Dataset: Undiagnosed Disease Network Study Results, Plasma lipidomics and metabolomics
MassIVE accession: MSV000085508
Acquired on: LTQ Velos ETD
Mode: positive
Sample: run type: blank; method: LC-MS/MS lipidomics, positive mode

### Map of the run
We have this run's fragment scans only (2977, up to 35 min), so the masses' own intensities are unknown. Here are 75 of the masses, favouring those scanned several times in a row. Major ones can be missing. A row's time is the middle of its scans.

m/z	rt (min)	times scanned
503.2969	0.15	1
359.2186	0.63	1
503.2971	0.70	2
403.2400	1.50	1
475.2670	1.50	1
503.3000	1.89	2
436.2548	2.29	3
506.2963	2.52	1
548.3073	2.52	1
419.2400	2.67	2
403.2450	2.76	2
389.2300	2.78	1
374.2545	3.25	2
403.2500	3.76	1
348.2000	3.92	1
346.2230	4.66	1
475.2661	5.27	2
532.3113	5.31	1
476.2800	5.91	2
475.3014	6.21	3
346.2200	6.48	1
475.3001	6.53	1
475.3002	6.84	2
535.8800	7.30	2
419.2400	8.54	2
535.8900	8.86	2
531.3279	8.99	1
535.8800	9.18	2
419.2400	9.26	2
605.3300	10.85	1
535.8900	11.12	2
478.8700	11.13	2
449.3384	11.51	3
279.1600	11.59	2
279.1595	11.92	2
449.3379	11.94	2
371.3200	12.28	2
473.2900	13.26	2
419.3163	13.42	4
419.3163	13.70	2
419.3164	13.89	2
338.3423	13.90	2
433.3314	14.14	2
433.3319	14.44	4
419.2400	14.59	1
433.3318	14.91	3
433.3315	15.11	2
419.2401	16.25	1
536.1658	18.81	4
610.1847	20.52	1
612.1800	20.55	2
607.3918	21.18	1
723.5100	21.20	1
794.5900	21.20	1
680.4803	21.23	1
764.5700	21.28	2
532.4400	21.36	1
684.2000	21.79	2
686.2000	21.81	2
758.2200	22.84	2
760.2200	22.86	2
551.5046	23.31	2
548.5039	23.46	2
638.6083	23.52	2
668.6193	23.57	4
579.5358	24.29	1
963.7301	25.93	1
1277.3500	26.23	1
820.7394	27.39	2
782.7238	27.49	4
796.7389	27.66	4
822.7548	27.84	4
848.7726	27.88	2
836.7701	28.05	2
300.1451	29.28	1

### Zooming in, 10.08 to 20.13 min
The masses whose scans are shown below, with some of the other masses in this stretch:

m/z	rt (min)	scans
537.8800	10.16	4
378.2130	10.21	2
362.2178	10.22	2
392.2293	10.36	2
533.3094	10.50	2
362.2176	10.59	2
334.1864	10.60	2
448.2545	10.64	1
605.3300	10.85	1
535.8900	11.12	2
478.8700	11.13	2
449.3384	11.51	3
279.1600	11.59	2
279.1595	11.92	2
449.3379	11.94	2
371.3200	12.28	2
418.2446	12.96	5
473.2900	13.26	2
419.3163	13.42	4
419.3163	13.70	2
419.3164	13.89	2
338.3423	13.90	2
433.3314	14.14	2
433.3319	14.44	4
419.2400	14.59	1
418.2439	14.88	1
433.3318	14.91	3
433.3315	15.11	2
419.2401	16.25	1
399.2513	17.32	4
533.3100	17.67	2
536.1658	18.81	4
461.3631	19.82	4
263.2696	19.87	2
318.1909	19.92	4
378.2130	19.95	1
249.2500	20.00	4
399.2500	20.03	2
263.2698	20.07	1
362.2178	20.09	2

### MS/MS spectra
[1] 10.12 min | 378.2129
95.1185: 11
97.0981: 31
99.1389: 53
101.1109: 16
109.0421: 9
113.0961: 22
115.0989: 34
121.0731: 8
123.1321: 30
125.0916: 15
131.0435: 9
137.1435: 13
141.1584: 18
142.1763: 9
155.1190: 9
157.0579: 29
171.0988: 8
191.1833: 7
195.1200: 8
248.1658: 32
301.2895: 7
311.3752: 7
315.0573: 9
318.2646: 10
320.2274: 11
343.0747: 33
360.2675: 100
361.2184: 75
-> Ion formula probably C17H32NO8+. This scan alone may not settle the call.

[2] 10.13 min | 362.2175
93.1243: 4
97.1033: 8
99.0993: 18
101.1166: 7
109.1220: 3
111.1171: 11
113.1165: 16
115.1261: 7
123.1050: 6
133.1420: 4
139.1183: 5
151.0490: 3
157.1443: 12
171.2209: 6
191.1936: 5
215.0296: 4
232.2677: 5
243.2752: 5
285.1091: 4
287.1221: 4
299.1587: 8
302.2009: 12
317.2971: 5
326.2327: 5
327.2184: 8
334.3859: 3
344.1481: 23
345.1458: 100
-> Ion formula probably C17H32NO7+. This scan alone may not settle the call.

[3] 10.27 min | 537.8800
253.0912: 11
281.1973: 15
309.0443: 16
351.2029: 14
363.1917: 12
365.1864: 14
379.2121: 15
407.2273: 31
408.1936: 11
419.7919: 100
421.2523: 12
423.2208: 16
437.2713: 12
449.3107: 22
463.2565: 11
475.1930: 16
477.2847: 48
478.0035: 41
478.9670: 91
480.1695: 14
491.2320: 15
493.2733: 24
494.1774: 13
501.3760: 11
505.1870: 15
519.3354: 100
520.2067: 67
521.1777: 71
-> Likely inorganic or metal-containing ion. This scan alone may not settle the call. Confidence 0.78.

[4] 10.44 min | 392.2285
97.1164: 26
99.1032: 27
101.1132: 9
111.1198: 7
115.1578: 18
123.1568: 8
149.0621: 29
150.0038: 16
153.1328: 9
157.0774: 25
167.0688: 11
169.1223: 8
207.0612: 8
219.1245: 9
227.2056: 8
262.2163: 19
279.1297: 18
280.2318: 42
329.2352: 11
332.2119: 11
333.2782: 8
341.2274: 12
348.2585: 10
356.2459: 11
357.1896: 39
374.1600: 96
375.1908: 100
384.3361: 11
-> Ion formula probably C18H34NO8+. This scan alone may not settle the call.

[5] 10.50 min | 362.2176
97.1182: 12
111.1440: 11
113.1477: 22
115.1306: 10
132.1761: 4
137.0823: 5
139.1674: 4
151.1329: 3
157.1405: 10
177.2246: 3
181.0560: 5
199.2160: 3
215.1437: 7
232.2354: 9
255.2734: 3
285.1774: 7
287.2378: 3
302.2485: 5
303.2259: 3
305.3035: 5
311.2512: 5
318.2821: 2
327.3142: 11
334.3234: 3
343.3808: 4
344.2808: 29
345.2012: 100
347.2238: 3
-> Ion formula probably C17H32NO7+. This scan alone may not settle the call.

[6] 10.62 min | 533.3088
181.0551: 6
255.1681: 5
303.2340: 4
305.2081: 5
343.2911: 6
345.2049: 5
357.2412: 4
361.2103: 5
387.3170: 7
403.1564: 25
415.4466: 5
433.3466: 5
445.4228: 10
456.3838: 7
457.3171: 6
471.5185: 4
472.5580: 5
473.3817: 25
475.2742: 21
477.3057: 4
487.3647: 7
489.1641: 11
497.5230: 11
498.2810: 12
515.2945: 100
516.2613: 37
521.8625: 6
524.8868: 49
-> Ion formula probably C30H45O8+. This scan alone may not settle the call.

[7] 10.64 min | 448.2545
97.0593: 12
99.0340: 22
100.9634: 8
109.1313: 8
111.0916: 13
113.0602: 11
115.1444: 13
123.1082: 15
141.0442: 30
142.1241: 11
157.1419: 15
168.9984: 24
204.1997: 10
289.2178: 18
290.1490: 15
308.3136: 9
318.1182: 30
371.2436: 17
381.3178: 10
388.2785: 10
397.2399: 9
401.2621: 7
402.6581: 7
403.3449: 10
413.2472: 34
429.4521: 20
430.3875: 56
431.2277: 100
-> Losses from the precursor: NH3 to 431.2277. By mass alone: 113.0602 C6H9O2+, 111.0916 C6H11N2+.

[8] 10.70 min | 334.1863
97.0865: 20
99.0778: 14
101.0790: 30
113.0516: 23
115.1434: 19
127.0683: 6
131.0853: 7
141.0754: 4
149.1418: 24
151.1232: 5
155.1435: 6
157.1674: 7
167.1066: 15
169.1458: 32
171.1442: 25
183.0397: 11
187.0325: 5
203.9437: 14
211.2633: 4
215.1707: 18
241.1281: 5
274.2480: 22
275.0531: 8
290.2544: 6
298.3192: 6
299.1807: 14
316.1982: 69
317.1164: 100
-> By mass alone: 155.1435 C10H19O+, 151.1232 C9H15N2+, 131.0853 C10H11+.

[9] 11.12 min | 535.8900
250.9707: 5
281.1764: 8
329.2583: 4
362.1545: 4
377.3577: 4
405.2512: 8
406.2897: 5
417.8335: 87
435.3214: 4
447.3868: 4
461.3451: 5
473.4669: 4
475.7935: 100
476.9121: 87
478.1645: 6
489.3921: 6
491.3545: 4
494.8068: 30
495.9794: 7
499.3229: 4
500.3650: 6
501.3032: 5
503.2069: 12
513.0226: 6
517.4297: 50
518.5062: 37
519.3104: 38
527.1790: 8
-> Likely inorganic or metal-containing ion. This scan alone may not settle the call. Confidence 0.78.

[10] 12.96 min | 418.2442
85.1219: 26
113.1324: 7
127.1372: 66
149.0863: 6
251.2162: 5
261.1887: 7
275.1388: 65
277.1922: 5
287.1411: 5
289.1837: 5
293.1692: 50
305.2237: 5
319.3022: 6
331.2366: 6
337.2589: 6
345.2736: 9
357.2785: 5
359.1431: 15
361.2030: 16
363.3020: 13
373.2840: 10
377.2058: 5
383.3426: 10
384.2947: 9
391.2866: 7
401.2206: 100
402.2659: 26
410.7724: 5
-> Ion formula probably C21H32N5O4+.

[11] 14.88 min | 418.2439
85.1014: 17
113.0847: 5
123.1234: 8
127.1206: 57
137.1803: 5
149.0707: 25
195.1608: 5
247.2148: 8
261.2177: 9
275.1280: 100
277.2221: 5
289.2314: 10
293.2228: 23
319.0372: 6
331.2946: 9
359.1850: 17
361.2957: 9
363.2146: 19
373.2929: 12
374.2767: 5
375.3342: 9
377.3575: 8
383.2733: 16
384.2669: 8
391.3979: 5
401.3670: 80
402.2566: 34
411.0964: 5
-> By mass alone: 149.0707 C8H9N2O+, 85.1014 C6H13+.

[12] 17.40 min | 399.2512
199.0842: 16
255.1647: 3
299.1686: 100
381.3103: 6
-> The ion is C18H40O7P+. This scan alone may not settle the call. Much of the strong signal is not assigned to this ion.

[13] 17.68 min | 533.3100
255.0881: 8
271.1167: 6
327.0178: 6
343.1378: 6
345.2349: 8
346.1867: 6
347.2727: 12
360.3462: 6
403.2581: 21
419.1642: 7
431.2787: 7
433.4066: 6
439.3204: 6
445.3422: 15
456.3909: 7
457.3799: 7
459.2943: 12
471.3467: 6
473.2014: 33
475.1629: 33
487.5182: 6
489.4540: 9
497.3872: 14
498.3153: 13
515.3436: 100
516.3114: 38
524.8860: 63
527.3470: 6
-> Ion formula probably C30H45O8+. This scan alone may not settle the call.

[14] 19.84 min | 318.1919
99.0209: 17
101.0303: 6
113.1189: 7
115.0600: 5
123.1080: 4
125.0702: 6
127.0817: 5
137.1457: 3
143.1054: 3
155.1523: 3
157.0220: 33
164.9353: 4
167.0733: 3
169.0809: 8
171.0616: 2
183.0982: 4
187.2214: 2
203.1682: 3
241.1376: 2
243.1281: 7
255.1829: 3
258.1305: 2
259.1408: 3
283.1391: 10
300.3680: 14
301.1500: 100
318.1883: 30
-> The ion is C15H28NO6+. This scan alone may not settle the call.

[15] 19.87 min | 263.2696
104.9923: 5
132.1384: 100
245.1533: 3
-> Ion formula probably C14H35N2O2+. Confidence 0.74.
Peak formulas, by exact mass: m/z 132.1384 C7H18NO+

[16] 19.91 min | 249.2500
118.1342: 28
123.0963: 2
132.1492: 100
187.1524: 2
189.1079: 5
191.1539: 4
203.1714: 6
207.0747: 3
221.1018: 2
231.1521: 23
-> Unassigned.

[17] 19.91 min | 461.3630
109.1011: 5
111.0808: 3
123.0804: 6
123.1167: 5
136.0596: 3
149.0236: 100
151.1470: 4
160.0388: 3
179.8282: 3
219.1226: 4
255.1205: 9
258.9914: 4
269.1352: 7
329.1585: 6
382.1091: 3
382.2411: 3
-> Ion C29H49O4+, likely [M+H]+ of C29H48O4; structure open. Confidence 0.89. Likely class: Benzene and substituted derivatives. This scan alone may not settle the call.
Peak formulas, by exact mass: m/z 149.0236 C8H5O3+ | m/z 123.1167 C9H15+ | m/z 123.0804 C8H11O+ | m/z 109.1011 C8H13+

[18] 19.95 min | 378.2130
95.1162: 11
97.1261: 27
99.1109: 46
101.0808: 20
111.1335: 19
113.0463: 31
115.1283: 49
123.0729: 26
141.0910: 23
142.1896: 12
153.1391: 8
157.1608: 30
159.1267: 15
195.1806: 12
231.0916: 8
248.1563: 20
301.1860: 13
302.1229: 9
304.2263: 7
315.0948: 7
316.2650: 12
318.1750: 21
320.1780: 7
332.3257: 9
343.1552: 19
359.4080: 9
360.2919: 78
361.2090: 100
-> By mass alone: 153.1391 C9H17N2+, 141.0910 C8H13O2+.

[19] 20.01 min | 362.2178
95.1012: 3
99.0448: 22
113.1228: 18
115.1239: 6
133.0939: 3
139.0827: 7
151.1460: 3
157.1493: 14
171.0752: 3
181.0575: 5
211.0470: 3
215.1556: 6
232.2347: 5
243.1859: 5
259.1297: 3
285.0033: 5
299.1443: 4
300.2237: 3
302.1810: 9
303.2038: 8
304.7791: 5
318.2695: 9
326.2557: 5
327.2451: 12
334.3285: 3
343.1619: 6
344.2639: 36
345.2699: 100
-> Ion formula probably C17H32NO7+. This scan alone may not settle the call.

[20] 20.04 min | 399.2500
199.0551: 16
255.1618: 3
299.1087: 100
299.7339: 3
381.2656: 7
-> The ion is C18H40O7P+. This scan alone may not settle the call. Much of the strong signal is not assigned to this ion.

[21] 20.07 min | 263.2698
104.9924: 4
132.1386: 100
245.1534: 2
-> Ion formula probably C14H35N2O2+. Confidence 0.74.
Peak formulas, by exact mass: m/z 132.1386 C7H18NO+

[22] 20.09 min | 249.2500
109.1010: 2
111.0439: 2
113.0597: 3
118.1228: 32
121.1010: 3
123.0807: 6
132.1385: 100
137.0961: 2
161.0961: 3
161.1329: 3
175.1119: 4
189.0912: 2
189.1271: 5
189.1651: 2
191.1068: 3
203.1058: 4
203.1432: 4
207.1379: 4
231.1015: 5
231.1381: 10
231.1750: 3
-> Unknown.

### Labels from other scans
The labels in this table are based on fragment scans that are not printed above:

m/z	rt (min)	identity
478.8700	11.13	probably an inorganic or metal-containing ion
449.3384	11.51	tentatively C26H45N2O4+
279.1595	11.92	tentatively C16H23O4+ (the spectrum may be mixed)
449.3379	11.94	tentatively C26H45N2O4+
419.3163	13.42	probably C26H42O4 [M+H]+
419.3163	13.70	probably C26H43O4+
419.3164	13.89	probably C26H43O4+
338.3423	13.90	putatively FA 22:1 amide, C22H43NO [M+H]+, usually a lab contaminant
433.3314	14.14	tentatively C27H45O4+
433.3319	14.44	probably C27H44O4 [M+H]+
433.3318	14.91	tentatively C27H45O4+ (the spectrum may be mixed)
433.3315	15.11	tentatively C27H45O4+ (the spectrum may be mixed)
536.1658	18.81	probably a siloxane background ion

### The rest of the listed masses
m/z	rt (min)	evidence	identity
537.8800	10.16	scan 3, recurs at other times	probably an inorganic or metal-containing ion (perhaps background, or a peak's tail)
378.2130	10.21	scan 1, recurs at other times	tentatively C17H32NO8+ (perhaps background, or a peak's tail)
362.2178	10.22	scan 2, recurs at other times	tentatively C17H32NO7+ (perhaps background, or a peak's tail)
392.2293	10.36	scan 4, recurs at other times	tentatively C18H34NO8+ (perhaps background, or a peak's tail)
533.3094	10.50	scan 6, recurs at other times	tentatively C30H45O8+ (perhaps background, or a peak's tail)
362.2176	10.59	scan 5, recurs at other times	tentatively C17H32NO7+ (perhaps background, or a peak's tail)
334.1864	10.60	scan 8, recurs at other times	unknown (perhaps background, or a peak's tail)
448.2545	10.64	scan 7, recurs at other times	unknown (perhaps background, or a peak's tail)
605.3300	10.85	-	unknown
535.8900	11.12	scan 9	probably an inorganic or metal-containing ion
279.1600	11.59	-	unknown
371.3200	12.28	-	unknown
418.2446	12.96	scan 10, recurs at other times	tentatively C21H32N5O4+ (perhaps background, or a peak's tail)
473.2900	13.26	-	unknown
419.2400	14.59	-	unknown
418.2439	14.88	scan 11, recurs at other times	unknown (perhaps background, or a peak's tail)
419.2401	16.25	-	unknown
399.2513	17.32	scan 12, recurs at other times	probably C18H40O7P+ (the spectrum may be mixed) (perhaps background, or a peak's tail)
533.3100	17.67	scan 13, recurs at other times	tentatively C30H45O8+ (perhaps background, or a peak's tail)
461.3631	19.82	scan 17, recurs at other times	probably C29H48O4 [M+H]+ (perhaps background, or a peak's tail)
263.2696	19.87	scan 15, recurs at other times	tentatively C14H35N2O2+ (perhaps background, or a peak's tail)
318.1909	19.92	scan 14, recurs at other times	probably C15H28NO6+ (perhaps background, or a peak's tail)
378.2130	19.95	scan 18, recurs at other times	unknown (perhaps background, or a peak's tail)
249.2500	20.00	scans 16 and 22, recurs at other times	unknown (perhaps background, or a peak's tail)
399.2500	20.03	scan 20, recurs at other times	probably C18H40O7P+ (the spectrum may be mixed) (perhaps background, or a peak's tail)
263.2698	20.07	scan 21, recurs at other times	tentatively C14H35N2O2+ (perhaps background, or a peak's tail)
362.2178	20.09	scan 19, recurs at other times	tentatively C17H32NO7+ (perhaps background, or a peak's tail)